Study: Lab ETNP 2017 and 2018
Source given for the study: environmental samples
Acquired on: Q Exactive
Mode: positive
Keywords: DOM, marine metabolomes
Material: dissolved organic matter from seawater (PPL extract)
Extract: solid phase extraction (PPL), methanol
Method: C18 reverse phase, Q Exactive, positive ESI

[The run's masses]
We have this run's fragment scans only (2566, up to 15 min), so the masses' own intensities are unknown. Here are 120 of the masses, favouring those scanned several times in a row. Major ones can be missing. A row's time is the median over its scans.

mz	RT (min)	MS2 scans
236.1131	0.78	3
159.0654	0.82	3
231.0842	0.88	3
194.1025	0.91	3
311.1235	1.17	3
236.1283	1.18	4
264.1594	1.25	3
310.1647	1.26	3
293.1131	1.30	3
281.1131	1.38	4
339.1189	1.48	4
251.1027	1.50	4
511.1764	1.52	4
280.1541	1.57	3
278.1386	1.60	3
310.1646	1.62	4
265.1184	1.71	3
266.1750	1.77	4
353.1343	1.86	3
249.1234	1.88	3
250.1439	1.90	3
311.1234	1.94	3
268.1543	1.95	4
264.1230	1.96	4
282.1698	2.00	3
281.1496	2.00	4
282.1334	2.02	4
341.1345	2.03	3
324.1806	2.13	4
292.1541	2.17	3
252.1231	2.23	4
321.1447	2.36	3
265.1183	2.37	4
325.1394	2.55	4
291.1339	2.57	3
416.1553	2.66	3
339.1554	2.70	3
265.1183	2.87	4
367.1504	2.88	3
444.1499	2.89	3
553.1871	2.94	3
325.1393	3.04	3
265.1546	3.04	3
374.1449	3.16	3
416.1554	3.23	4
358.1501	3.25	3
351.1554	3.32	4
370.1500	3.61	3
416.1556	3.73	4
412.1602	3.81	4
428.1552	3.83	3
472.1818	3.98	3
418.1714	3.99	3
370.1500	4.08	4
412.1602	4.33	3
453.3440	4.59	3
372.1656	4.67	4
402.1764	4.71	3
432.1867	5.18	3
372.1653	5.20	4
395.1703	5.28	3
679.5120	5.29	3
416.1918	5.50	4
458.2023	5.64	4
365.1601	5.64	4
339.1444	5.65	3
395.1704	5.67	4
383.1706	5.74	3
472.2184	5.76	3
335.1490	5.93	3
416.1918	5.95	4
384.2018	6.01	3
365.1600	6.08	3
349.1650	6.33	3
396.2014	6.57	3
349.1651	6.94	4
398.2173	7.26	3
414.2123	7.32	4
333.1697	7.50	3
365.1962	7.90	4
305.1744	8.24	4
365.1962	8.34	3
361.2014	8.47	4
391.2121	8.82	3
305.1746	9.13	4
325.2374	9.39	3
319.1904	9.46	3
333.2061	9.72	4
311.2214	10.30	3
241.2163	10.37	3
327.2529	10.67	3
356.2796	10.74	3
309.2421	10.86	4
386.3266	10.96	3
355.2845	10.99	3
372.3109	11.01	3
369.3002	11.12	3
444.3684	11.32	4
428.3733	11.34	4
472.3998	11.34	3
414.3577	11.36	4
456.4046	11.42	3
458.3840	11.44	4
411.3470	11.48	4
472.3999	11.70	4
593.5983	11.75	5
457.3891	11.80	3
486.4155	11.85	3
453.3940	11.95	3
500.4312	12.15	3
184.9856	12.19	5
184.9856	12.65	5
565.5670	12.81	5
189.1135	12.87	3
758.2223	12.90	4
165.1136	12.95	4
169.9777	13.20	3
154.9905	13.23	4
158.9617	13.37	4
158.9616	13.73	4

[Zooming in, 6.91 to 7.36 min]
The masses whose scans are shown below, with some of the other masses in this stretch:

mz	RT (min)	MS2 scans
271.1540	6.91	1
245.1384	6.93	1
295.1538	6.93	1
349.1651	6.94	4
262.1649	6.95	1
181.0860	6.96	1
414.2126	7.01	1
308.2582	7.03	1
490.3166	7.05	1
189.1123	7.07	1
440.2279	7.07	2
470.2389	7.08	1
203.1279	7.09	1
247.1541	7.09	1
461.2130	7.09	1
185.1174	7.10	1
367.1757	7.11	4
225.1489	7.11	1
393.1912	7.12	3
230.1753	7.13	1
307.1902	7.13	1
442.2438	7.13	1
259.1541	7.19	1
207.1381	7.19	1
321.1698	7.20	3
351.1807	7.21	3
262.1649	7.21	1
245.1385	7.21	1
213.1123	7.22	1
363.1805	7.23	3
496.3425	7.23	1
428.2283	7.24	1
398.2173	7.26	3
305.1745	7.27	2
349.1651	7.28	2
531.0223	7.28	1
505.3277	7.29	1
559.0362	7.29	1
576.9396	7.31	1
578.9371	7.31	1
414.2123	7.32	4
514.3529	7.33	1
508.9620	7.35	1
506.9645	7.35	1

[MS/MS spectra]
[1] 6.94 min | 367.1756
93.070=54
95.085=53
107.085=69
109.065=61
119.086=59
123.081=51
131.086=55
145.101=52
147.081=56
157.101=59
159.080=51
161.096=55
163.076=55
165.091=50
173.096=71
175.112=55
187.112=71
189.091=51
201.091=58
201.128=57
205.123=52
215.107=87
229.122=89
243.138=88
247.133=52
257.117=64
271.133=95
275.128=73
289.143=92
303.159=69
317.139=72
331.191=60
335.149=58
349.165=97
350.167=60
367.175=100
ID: C19H27O7+; most likely C19H26O7 as [M+H]+. No structure assigned. (p = 0.94).
Annotated peaks:
- 367.175 precursor
- 349.165 C19H25O6+ (H2O lost)
- 335.149 C18H23O6+ (CH4O lost)
- 317.139 C18H21O5+
- 303.159 C18H23O4+ (CH2O2 + H2O lost)
- 289.143 C17H21O4+ (C2H6O3 lost)
- 275.128 C16H19O4+ (C3H8O3 lost)
- 271.133 C17H19O3+
- 257.117 C16H17O3+
- 247.133 C15H19O3+
- 243.138 C16H19O2+
- 229.122 C15H17O2+
- 215.107 C14H15O2+
- 205.123 C13H17O2+
- 201.128 C14H17O+
- 201.091 C13H13O2+
- 189.091 C12H13O2+
- 187.112 C13H15O+
- 175.112 C12H15O+
- 173.096 C12H13O+
- 165.091 C10H13O2+
- 163.076 C10H11O2+
- 161.096 C11H13O+
- 159.080 C11H11O+
- 157.101 C12H13+
- 147.081 C10H11O+
- 131.086 C10H11+
- 123.081 C8H11O+
- 119.086 C9H11+
- 109.065 C7H9O+
- 107.085 C8H11+
- 95.085 C7H11+
- 93.070 C7H9+

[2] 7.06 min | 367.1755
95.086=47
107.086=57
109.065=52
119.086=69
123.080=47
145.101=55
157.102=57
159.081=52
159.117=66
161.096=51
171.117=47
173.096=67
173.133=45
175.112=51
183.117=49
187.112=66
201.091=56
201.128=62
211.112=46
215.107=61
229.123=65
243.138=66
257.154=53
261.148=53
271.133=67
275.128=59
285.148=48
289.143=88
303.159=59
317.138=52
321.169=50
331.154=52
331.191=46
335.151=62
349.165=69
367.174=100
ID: C19H27O7+; most likely C19H26O7 as [M+H]+. No structure assigned. (p = 0.96).
Annotated peaks:
- 367.174 precursor
- 349.165 C19H25O6+ (H2O lost)
- 331.154 C19H23O5+ (2 H2O lost)
- 321.169 C18H25O5+ (CH2O2 lost)
- 317.138 C18H21O5+
- 303.159 C18H23O4+ (CH2O2 + H2O lost)
- 289.143 C17H21O4+ (C2H6O3 lost)
- 285.148 C18H21O3+
- 275.128 C16H19O4+ (C3H8O3 lost)
- 271.133 C17H19O3+
- 261.148 C16H21O3+
- 257.154 C17H21O2+
- 243.138 C16H19O2+
- 229.123 C15H17O2+
- 215.107 C14H15O2+
- 201.128 C14H17O+
- 201.091 C13H13O2+
- 187.112 C13H15O+
- 183.117 C14H15+
- 175.112 C12H15O+
- 173.133 C13H17+
- 173.096 C12H13O+
- 171.117 C13H15+
- 161.096 C11H13O+
- 159.117 C12H15+
- 159.081 C11H11O+
- 157.102 C12H13+
- 123.080 C8H11O+
- 119.086 C9H11+
- 109.065 C7H9O+
- 107.086 C8H11+
- 95.086 C7H11+

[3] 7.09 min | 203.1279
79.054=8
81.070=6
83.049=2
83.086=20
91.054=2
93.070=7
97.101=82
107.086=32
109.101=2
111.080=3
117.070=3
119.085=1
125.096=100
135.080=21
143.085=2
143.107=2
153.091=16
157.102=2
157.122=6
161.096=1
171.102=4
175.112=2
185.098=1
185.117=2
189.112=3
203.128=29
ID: [M+H]+ of C10H18O4; best candidate, uncertain: COC(=O)CCCCCCCC(=O)O. (p = 0.66).
Annotated peaks:
- 203.128 precursor
- 157.122 C9H17O2+ (CH2O2 lost)
- 153.091 C9H13O2+
- 135.080 C9H11O+
- 125.096 C8H13O+ (C2H6O3 lost)
- 107.086 C8H11+
- 97.101 C7H13+
- 93.070 C7H9+
- 83.086 C6H11+
- 81.070 C6H9+
- 79.054 C6H7+
Ranked candidates for C10H18O4 [M+H]+:
- 0.66 COC(=O)CCCCCCCC(=O)O
- 0.09 Sebacic acid, O=C(O)CCCCCCCCC(=O)O
- 0.25 something else

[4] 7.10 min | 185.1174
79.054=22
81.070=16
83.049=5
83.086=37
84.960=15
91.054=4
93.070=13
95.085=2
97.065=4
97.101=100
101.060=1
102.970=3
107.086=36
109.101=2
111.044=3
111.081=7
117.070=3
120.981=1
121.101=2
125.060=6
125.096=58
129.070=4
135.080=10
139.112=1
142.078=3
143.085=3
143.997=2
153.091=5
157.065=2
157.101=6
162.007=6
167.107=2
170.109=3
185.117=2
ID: Elutes with scan 3, and together they fit one molecule, C10H18O4, as [M+H]+ there and [M+H-H2O]+ here. [M+H-H2O]+ of C10H18O4; best candidate, uncertain: COC(=O)CCCCCCCC(=O)O. (p = 0.59).
Annotated peaks:
- 185.117 precursor
- 153.091 C9H13O2+ (CH4O lost)
- 135.080 C9H11O+
- 125.096 C8H13O+ (C2H4O2 lost)
- 125.060 C7H9O2+ (C3H8O lost)
- 111.081 C7H11O+ (C3H6O2 lost)
- 107.086 C8H11+ (C2H6O3 lost)
- 97.101 C7H13+ (C3H4O3 lost)
- 93.070 C7H9+ (C3H8O3 lost)
- 91.054 C7H7+
- 83.086 C6H11+
- 83.049 C5H7O+
- 81.070 C6H9+
- 79.054 C6H7+
Ranked candidates for C10H18O4 [M+H-H2O]+:
- 0.59 COC(=O)CCCCCCCC(=O)O
- 0.06 Sebacic acid, O=C(O)CCCCCCCCC(=O)O
- 0.35 something else

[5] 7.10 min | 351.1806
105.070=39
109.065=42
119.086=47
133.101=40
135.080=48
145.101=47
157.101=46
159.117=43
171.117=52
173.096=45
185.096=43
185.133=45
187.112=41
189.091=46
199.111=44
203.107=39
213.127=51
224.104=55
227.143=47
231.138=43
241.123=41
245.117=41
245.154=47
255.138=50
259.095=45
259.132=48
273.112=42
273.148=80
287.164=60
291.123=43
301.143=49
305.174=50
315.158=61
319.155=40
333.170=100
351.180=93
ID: Composition C19H27O6+; not identified further. (p = 1.00).
Annotated peaks:
- 351.180 precursor
- 333.170 C19H25O5+ (H2O lost)
- 319.155 C18H23O5+ (CH4O lost)
- 315.158 C19H23O4+ (2 H2O lost)
- 305.174 C18H25O4+ (CH2O2 lost)
- 301.143 C18H21O4+
- 291.123 C16H19O5+ (C3H8O lost)
- 287.164 C18H23O3+ (CH2O2 + H2O lost)
- 273.148 C17H21O3+ (C2H6O3 lost)
- 273.112 C16H17O4+
- 259.132 C16H19O3+ (C3H8O3 lost)
- 255.138 C17H19O2+
- 245.154 C16H21O2+
- 245.117 C15H17O3+
- 241.123 C16H17O2+
- 231.138 C15H19O2+
- 227.143 C16H19O+
- 224.104 C12H16O4+•
- 213.127 C15H17O+
- 203.107 C13H15O2+
- 199.111 C14H15O+
- 189.091 C12H13O2+
- 187.112 C13H15O+
- 185.133 C14H17+
- 185.096 C13H13O+
- 173.096 C12H13O+
- 171.117 C13H15+
- 159.117 C12H15+
- 157.101 C12H13+
- 135.080 C9H11O+
- 119.086 C9H11+
- 109.065 C7H9O+
- 105.070 C8H9+

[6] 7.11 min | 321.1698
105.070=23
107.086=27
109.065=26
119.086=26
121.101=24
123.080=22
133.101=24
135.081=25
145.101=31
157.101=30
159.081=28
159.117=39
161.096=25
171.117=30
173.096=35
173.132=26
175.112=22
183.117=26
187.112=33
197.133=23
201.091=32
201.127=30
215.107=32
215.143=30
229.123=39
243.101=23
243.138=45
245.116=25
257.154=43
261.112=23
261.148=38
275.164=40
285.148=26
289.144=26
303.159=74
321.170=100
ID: Composition C18H25O5+; not identified further. (p = 1.00).
Annotated peaks:
- 321.170 precursor
- 303.159 C18H23O4+ (H2O lost)
- 289.144 C17H21O4+ (CH4O lost)
- 285.148 C18H21O3+ (2 H2O lost)
- 275.164 C17H23O3+ (CH2O2 lost)
- 261.148 C16H21O3+ (C2H4O2 lost)
- 261.112 C15H17O4+ (C3H8O lost)
- 257.154 C17H21O2+ (CH2O2 + H2O lost)
- 245.116 C15H17O3+ (C3H8O2 lost)
- 243.138 C16H19O2+ (C2H6O3 lost)
- 243.101 C15H15O3+
- 229.123 C15H17O2+ (C3H8O3 lost)
- 215.143 C15H19O+
- 215.107 C14H15O2+
- 201.127 C14H17O+
- 201.091 C13H13O2+
- 197.133 C15H17+
- 187.112 C13H15O+
- 183.117 C14H15+
- 175.112 C12H15O+
- 173.132 C13H17+
- 173.096 C12H13O+
- 171.117 C13H15+
- 161.096 C11H13O+
- 159.117 C12H15+
- 159.081 C11H11O+
- 157.101 C12H13+
- 135.081 C9H11O+
- 123.080 C8H11O+
- 121.101 C9H13+
- 119.086 C9H11+
- 109.065 C7H9O+
- 107.086 C8H11+
- 105.070 C8H9+

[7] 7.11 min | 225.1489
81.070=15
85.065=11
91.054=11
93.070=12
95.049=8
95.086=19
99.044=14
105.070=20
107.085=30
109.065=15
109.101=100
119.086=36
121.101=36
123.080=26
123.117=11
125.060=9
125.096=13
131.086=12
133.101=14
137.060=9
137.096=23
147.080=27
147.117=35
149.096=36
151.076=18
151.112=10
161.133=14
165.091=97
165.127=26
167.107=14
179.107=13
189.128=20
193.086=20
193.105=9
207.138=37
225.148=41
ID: C13H21O3+; most likely C13H20O3 as [M+H]+. No structure assigned. (p = 0.87).
Annotated peaks:
- 225.148 precursor
- 207.138 C13H19O2+ (H2O lost)
- 189.128 C13H17O+ (2 H2O lost)
- 179.107 C11H15O2+ (C2H6O lost)
- 167.107 C10H15O2+ (C3H6O lost)
- 165.127 C11H17O+ (C2H4O2 lost)
- 165.091 C10H13O2+ (C3H8O lost)
- 161.133 C12H17+ (CH2O2 + H2O lost)
- 151.112 C10H15O+ (C3H6O2 lost)
- 151.076 C9H11O2+ (C4H10O lost)
- 149.096 C10H13O+ (C3H8O2 lost)
- 147.117 C11H15+ (C2H6O3 lost)
- 147.080 C10H11O+
- 137.096 C9H13O+ (C4H8O2 lost)
- 137.060 C8H9O2+ (C5H12O lost)
- 131.086 C10H11+
- 125.096 C8H13O+
- 125.060 C7H9O2+
- 123.117 C9H15+
- 123.080 C8H11O+
- 121.101 C9H13+
- 119.086 C9H11+
- 109.101 C8H13+
- 109.065 C7H9O+
- 107.085 C8H11+
- 105.070 C8H9+
- 99.044 C5H7O2+
- 95.086 C7H11+
- 95.049 C6H7O+
- 93.070 C7H9+
- 91.054 C7H7+
- 85.065 C5H9O+
- 81.070 C6H9+

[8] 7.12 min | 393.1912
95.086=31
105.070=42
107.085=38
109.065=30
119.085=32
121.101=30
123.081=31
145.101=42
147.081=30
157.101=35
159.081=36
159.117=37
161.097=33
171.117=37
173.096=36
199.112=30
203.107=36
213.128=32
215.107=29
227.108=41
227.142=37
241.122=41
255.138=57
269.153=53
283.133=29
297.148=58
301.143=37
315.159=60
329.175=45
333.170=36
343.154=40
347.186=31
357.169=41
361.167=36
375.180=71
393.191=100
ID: Composition C21H29O7+; not identified further. (p = 1.00).
Annotated peaks:
- 393.191 precursor
- 375.180 C21H27O6+ (H2O lost)
- 357.169 C21H25O5+ (2 H2O lost)
- 347.186 C20H27O5+ (CH2O2 lost)
- 343.154 C20H23O5+
- 333.170 C19H25O5+ (C2H4O2 lost)
- 329.175 C20H25O4+ (CH2O2 + H2O lost)
- 315.159 C19H23O4+ (C2H6O3 lost)
- 301.143 C18H21O4+ (C3H8O3 lost)
- 297.148 C19H21O3+
- 283.133 C18H19O3+
- 269.153 C18H21O2+
- 255.138 C17H19O2+
- 241.122 C16H17O2+
- 227.142 C16H19O+
- 227.108 C15H15O2+
- 215.107 C14H15O2+
- 213.128 C15H17O+
- 203.107 C13H15O2+
- 199.112 C14H15O+
- 173.096 C12H13O+
- 171.117 C13H15+
- 161.097 C11H13O+
- 159.117 C12H15+
- 159.081 C11H11O+
- 157.101 C12H13+
- 147.081 C10H11O+
- 123.081 C8H11O+
- 121.101 C9H13+
- 119.085 C9H11+
- 109.065 C7H9O+
- 107.085 C8H11+
- 105.070 C8H9+
- 95.086 C7H11+

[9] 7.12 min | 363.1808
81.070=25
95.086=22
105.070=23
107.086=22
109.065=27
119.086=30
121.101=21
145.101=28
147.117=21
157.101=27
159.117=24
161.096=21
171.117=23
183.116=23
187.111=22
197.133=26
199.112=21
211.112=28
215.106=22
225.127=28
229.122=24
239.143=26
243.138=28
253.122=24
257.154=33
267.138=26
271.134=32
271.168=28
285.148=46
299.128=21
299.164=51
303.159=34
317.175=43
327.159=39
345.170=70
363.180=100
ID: Composition C20H27O6+; not identified further. (p = 1.00).
Annotated peaks:
- 363.180 precursor
- 345.170 C20H25O5+ (H2O lost)
- 327.159 C20H23O4+ (2 H2O lost)
- 317.175 C19H25O4+ (CH2O2 lost)
- 303.159 C18H23O4+ (C2H4O2 lost)
- 299.164 C19H23O3+ (CH2O2 + H2O lost)
- 299.128 C18H19O4+
- 285.148 C18H21O3+ (C2H6O3 lost)
- 267.138 C18H19O2+
- 257.154 C17H21O2+
- 253.122 C17H17O2+
- 243.138 C16H19O2+
- 239.143 C17H19O+
- 229.122 C15H17O2+
- 225.127 C16H17O+
- 215.106 C14H15O2+
- 211.112 C15H15O+
- 199.112 C14H15O+
- 197.133 C15H17+
- 187.111 C13H15O+
- 183.116 C14H15+
- 171.117 C13H15+
- 161.096 C11H13O+
- 159.117 C12H15+
- 157.101 C12H13+
- 147.117 C11H15+
- 121.101 C9H13+
- 119.086 C9H11+
- 109.065 C7H9O+
- 107.086 C8H11+
- 105.070 C8H9+
- 95.086 C7H11+
- 81.070 C6H9+

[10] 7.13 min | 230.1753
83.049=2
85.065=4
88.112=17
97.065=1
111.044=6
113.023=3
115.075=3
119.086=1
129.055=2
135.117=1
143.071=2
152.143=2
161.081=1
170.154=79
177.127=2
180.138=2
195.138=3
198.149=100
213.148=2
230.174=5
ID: C12H24NO3+; most likely C12H23NO3 as [M+H]+. No structure assigned. (p = 1.00). Class: Fatty Acyls.
Annotated peaks:
- 230.174 precursor
- 198.149 C11H20NO2+ (CH4O lost)
- 170.154 C10H20NO+ (C2H4O2 lost)
- 111.044 C6H7O2+
- 88.112 C5H14N+
- 85.065 C5H9O+

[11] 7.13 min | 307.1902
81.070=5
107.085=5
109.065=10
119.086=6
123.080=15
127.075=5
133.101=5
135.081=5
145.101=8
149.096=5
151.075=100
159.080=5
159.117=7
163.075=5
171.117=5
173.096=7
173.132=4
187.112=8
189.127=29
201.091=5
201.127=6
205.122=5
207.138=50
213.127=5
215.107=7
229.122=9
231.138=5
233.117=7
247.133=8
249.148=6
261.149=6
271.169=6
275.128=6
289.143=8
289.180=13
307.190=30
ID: Composition C18H27O4+; not identified further. (p = 1.00).
Annotated peaks:
- 307.190 precursor
- 289.180 C18H25O3+ (H2O lost)
- 271.169 C18H23O2+ (2 H2O lost)
- 261.149 C16H21O3+ (C2H6O lost)
- 249.148 C15H21O3+ (C3H6O lost)
- 247.133 C15H19O3+ (C3H8O lost)
- 233.117 C14H17O3+ (C4H10O lost)
- 231.138 C15H19O2+ (C3H8O2 lost)
- 229.122 C15H17O2+
- 213.127 C15H17O+
- 207.138 C13H19O2+
- 205.122 C13H17O2+
- 201.127 C14H17O+
- 189.127 C13H17O+
- 187.112 C13H15O+
- 173.132 C13H17+
- 173.096 C12H13O+
- 171.117 C13H15+
- 163.075 C10H11O2+
- 159.117 C12H15+
- 159.080 C11H11O+
- 151.075 C9H11O2+
- 149.096 C10H13O+
- 135.081 C9H11O+
- 127.075 C7H11O2+
- 123.080 C8H11O+
- 119.086 C9H11+
- 109.065 C7H9O+
- 107.085 C8H11+
- 81.070 C6H9+

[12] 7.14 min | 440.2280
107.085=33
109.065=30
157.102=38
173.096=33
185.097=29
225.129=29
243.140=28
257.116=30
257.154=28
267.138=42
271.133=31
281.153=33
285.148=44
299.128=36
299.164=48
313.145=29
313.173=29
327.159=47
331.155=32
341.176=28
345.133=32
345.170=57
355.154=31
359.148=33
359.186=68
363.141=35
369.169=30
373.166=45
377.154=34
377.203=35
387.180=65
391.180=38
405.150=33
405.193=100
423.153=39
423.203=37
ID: Composition C22H34NO8+; not identified further. (p = 1.00).
Annotated peaks:
- 423.203 C22H31O8+ (NH3 lost)
- 405.193 C22H29O7+ (H2O + NH3 lost)
- 387.180 C22H27O6+ (2 H2O + NH3 lost)
- 373.166 C21H25O6+
- 369.169 C22H25O5+
- 359.186 C21H27O5+
- 359.148 C20H23O6+
- 355.154 C21H23O5+
- 345.170 C20H25O5+
- 345.133 C19H21O6+
- 341.176 C21H25O4+
- 331.155 C19H23O5+
- 327.159 C20H23O4+
- 299.164 C19H23O3+
- 281.153 C19H21O2+
- 257.154 C17H21O2+
- 185.097 C13H13O+
- 173.096 C12H13O+
- 157.102 C12H13+
- 109.065 C7H9O+
- 107.085 C8H11+

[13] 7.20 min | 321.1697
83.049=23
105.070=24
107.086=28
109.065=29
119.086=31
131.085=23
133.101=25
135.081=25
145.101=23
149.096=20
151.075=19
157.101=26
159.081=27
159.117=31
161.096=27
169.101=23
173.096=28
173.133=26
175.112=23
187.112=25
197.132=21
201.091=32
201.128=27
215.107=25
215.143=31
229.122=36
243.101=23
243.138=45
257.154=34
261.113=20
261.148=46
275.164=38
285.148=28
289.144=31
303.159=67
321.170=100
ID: Composition C18H25O5+; not identified further. (p = 1.00).
Annotated peaks:
- 321.170 precursor
- 303.159 C18H23O4+ (H2O lost)
- 289.144 C17H21O4+ (CH4O lost)
- 285.148 C18H21O3+ (2 H2O lost)
- 275.164 C17H23O3+ (CH2O2 lost)
- 261.148 C16H21O3+ (C2H4O2 lost)
- 261.113 C15H17O4+ (C3H8O lost)
- 257.154 C17H21O2+ (CH2O2 + H2O lost)
- 243.138 C16H19O2+ (C2H6O3 lost)
- 243.101 C15H15O3+
- 229.122 C15H17O2+ (C3H8O3 lost)
- 215.143 C15H19O+
- 215.107 C14H15O2+
- 201.128 C14H17O+
- 201.091 C13H13O2+
- 197.132 C15H17+
- 187.112 C13H15O+
- 175.112 C12H15O+
- 173.133 C13H17+
- 173.096 C12H13O+
- 169.101 C13H13+
- 161.096 C11H13O+
- 159.117 C12H15+
- 159.081 C11H11O+
- 157.101 C12H13+
- 151.075 C9H11O2+
- 149.096 C10H13O+
- 135.081 C9H11O+
- 131.085 C10H11+
- 119.086 C9H11+
- 109.065 C7H9O+
- 107.086 C8H11+
- 105.070 C8H9+
- 83.049 C5H7O+

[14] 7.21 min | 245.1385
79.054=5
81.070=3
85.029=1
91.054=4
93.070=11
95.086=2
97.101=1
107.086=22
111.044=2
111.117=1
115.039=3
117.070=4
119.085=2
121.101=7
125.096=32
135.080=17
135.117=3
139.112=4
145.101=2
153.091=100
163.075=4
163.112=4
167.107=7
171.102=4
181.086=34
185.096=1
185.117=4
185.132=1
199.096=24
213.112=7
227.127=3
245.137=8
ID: Composition C12H21O5+; not identified further. (p = 1.00).
Annotated peaks:
- 245.137 precursor
- 213.112 C11H17O4+ (CH4O lost)
- 199.096 C10H15O4+ (C2H6O lost)
- 181.086 C10H13O3+
- 171.102 C9H15O3+ (C3H6O2 lost)
- 167.107 C10H15O2+ (C2H6O3 lost)
- 163.112 C11H15O+
- 163.075 C10H11O2+
- 153.091 C9H13O2+ (C3H8O3 lost)
- 139.112 C9H15O+
- 135.080 C9H11O+
- 125.096 C8H13O+
- 121.101 C9H13+
- 117.070 C9H9+
- 107.086 C8H11+
- 93.070 C7H9+
- 91.054 C7H7+
- 79.054 C6H7+

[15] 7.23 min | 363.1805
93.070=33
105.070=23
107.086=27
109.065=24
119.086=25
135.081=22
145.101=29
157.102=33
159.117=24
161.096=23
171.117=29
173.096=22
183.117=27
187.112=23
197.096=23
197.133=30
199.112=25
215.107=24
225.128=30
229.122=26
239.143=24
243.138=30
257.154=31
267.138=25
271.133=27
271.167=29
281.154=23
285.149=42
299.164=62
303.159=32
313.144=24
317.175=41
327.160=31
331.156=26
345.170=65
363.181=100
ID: Composition C20H27O6+; not identified further. (p = 1.00).
Annotated peaks:
- 363.181 precursor
- 345.170 C20H25O5+ (H2O lost)
- 327.160 C20H23O4+ (2 H2O lost)
- 317.175 C19H25O4+ (CH2O2 lost)
- 313.144 C19H21O4+
- 303.159 C18H23O4+ (C2H4O2 lost)
- 299.164 C19H23O3+ (CH2O2 + H2O lost)
- 285.149 C18H21O3+ (C2H6O3 lost)
- 281.154 C19H21O2+
- 271.133 C17H19O3+ (C3H8O3 lost)
- 267.138 C18H19O2+
- 257.154 C17H21O2+
- 243.138 C16H19O2+
- 239.143 C17H19O+
- 229.122 C15H17O2+
- 225.128 C16H17O+
- 215.107 C14H15O2+
- 199.112 C14H15O+
- 197.133 C15H17+
- 197.096 C14H13O+
- 187.112 C13H15O+
- 183.117 C14H15+
- 173.096 C12H13O+
- 171.117 C13H15+
- 161.096 C11H13O+
- 159.117 C12H15+
- 157.102 C12H13+
- 135.081 C9H11O+
- 119.086 C9H11+
- 109.065 C7H9O+
- 107.086 C8H11+
- 105.070 C8H9+
- 93.070 C7H9+

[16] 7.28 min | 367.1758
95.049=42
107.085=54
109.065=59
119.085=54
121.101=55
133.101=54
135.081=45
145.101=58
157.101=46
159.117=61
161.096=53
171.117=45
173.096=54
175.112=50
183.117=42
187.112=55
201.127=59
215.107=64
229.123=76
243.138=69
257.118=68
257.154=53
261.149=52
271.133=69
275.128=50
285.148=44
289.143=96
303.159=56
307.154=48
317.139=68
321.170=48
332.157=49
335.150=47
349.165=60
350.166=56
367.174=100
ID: Composition C19H27O7+; not identified further. (p = 1.00).
Annotated peaks:
- 367.174 precursor
- 349.165 C19H25O6+ (H2O lost)
- 335.150 C18H23O6+ (CH4O lost)
- 321.170 C18H25O5+ (CH2O2 lost)
- 317.139 C18H21O5+
- 307.154 C17H23O5+ (C2H4O2 lost)
- 303.159 C18H23O4+ (CH2O2 + H2O lost)
- 289.143 C17H21O4+ (C2H6O3 lost)
- 285.148 C18H21O3+
- 275.128 C16H19O4+ (C3H8O3 lost)
- 271.133 C17H19O3+
- 261.149 C16H21O3+
- 257.154 C17H21O2+
- 257.118 C16H17O3+
- 243.138 C16H19O2+
- 229.123 C15H17O2+
- 215.107 C14H15O2+
- 201.127 C14H17O+
- 187.112 C13H15O+
- 183.117 C14H15+
- 175.112 C12H15O+
- 173.096 C12H13O+
- 171.117 C13H15+
- 161.096 C11H13O+
- 159.117 C12H15+
- 157.101 C12H13+
- 135.081 C9H11O+
- 121.101 C9H13+
- 119.085 C9H11+
- 109.065 C7H9O+
- 107.085 C8H11+
- 95.049 C6H7O+

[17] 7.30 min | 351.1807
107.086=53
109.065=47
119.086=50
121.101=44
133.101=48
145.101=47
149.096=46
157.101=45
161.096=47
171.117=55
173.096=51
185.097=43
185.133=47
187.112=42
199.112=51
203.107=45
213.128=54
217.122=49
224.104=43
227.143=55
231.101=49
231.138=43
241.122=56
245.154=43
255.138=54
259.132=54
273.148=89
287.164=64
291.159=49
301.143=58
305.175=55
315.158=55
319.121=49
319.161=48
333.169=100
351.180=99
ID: Composition C19H27O6+; not identified further. (p = 1.00).
Annotated peaks:
- 351.180 precursor
- 333.169 C19H25O5+ (H2O lost)
- 315.158 C19H23O4+ (2 H2O lost)
- 305.175 C18H25O4+ (CH2O2 lost)
- 301.143 C18H21O4+
- 291.159 C17H23O4+ (C2H4O2 lost)
- 287.164 C18H23O3+ (CH2O2 + H2O lost)
- 273.148 C17H21O3+ (C2H6O3 lost)
- 259.132 C16H19O3+ (C3H8O3 lost)
- 255.138 C17H19O2+
- 245.154 C16H21O2+
- 241.122 C16H17O2+
- 231.138 C15H19O2+
- 231.101 C14H15O3+
- 227.143 C16H19O+
- 224.104 C12H16O4+•
- 217.122 C14H17O2+
- 213.128 C15H17O+
- 203.107 C13H15O2+
- 199.112 C14H15O+
- 187.112 C13H15O+
- 185.133 C14H17+
- 185.097 C13H13O+
- 173.096 C12H13O+
- 171.117 C13H15+
- 161.096 C11H13O+
- 157.101 C12H13+
- 149.096 C10H13O+
- 121.101 C9H13+
- 119.086 C9H11+
- 109.065 C7H9O+
- 107.086 C8H11+

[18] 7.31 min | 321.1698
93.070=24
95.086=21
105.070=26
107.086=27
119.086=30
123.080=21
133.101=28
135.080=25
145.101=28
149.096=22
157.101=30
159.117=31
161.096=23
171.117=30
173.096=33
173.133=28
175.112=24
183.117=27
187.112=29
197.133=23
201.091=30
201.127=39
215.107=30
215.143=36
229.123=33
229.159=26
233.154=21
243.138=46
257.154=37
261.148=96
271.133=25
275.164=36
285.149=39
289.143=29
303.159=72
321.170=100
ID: Composition C18H25O5+; not identified further. (p = 1.00).
Annotated peaks:
- 321.170 precursor
- 303.159 C18H23O4+ (H2O lost)
- 289.143 C17H21O4+ (CH4O lost)
- 285.149 C18H21O3+ (2 H2O lost)
- 275.164 C17H23O3+ (CH2O2 lost)
- 271.133 C17H19O3+
- 261.148 C16H21O3+ (C2H4O2 lost)
- 257.154 C17H21O2+ (CH2O2 + H2O lost)
- 243.138 C16H19O2+ (C2H6O3 lost)
- 233.154 C15H21O2+ (C3H4O3 lost)
- 229.159 C16H21O+ (C2H4O4 lost)
- 229.123 C15H17O2+ (C3H8O3 lost)
- 215.143 C15H19O+
- 215.107 C14H15O2+
- 201.127 C14H17O+
- 201.091 C13H13O2+
- 197.133 C15H17+
- 187.112 C13H15O+
- 183.117 C14H15+
- 175.112 C12H15O+
- 173.133 C13H17+
- 173.096 C12H13O+
- 171.117 C13H15+
- 161.096 C11H13O+
- 159.117 C12H15+
- 157.101 C12H13+
- 149.096 C10H13O+
- 135.080 C9H11O+
- 123.080 C8H11O+
- 119.086 C9H11+
- 107.086 C8H11+
- 105.070 C8H9+
- 95.086 C7H11+
- 93.070 C7H9+

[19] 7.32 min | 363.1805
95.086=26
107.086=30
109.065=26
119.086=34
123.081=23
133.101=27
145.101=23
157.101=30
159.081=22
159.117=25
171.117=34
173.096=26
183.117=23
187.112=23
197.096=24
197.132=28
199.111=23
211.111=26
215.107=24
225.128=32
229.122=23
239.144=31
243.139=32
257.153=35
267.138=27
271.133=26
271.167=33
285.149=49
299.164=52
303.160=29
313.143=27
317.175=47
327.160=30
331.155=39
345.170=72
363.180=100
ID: Composition C20H27O6+; not identified further. (p = 1.00).
Annotated peaks:
- 363.180 precursor
- 345.170 C20H25O5+ (H2O lost)
- 331.155 C19H23O5+ (CH4O lost)
- 327.160 C20H23O4+ (2 H2O lost)
- 317.175 C19H25O4+ (CH2O2 lost)
- 313.143 C19H21O4+
- 303.160 C18H23O4+ (C2H4O2 lost)
- 299.164 C19H23O3+ (CH2O2 + H2O lost)
- 285.149 C18H21O3+ (C2H6O3 lost)
- 271.133 C17H19O3+ (C3H8O3 lost)
- 267.138 C18H19O2+
- 257.153 C17H21O2+
- 243.139 C16H19O2+
- 239.144 C17H19O+
- 229.122 C15H17O2+
- 225.128 C16H17O+
- 215.107 C14H15O2+
- 211.111 C15H15O+
- 199.111 C14H15O+
- 197.132 C15H17+
- 197.096 C14H13O+
- 187.112 C13H15O+
- 183.117 C14H15+
- 173.096 C12H13O+
- 171.117 C13H15+
- 159.117 C12H15+
- 159.081 C11H11O+
- 157.101 C12H13+
- 123.081 C8H11O+
- 119.086 C9H11+
- 109.065 C7H9O+
- 107.086 C8H11+
- 95.086 C7H11+

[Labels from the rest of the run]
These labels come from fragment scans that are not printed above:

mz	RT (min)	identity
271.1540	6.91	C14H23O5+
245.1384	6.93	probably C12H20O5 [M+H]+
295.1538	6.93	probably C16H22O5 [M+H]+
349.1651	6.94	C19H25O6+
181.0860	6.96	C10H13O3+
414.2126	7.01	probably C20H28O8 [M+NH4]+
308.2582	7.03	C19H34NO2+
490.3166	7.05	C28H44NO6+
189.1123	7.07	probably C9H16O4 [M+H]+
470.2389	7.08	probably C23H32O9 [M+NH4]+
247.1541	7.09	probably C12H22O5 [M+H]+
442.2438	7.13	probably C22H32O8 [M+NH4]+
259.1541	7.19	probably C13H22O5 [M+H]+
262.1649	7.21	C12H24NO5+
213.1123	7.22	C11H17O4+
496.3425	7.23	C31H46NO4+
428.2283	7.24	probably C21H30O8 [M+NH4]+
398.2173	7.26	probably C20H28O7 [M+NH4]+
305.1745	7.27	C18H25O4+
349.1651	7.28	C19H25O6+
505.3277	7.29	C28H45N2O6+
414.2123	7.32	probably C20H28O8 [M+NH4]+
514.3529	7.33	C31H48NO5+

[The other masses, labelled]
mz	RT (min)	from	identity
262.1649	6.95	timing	probably [M+NH4]+ of the molecule that gives 245.1384 (C12H20O5)
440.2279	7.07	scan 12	C22H34NO8+
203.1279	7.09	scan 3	tentatively COC(=O)CCCCCCCC(=O)O, C10H18O4 [M+H]+
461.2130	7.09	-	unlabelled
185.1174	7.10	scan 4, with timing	probably [M+H-H2O]+ of the molecule that gives 203.1279 (tentatively COC(=O)CCCCCCCC(=O)O)
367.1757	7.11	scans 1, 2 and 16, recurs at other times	probably C19H26O7 [M+H]+ (perhaps background, or a peak's tail)
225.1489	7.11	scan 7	probably C13H20O3 [M+H]+
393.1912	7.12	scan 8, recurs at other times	C21H29O7+ (perhaps background, or a peak's tail)
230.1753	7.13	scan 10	probably C12H23NO3 [M+H]+
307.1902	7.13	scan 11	C18H27O4+
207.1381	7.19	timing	probably [M+H-H2O]+ of the molecule that gives 225.1489 (C13H20O3)
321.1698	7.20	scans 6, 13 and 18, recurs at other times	C18H25O5+ (perhaps background, or a peak's tail)
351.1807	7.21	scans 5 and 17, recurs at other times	C19H27O6+ (perhaps background, or a peak's tail)
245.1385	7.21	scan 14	C12H21O5+
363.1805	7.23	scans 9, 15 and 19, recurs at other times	C20H27O6+ (perhaps background, or a peak's tail)
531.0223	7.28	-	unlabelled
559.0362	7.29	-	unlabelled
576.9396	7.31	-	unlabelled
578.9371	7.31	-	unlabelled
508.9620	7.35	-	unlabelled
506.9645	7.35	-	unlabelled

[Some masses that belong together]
- At 6.93 min, 2 masses probably come from one molecule, C12H20O5: 245.1384 [M+H]+ and 262.1649 [M+NH4]+.
- At 7.09 min, 2 masses probably come from one molecule, tentatively COC(=O)CCCCCCCC(=O)O (C10H18O4): 203.1279 [M+H]+ and 185.1174 [M+H-H2O]+.
- At 7.11 min, 2 masses probably come from one molecule, C13H20O3: 225.1489 [M+H]+ and 207.1381 [M+H-H2O]+.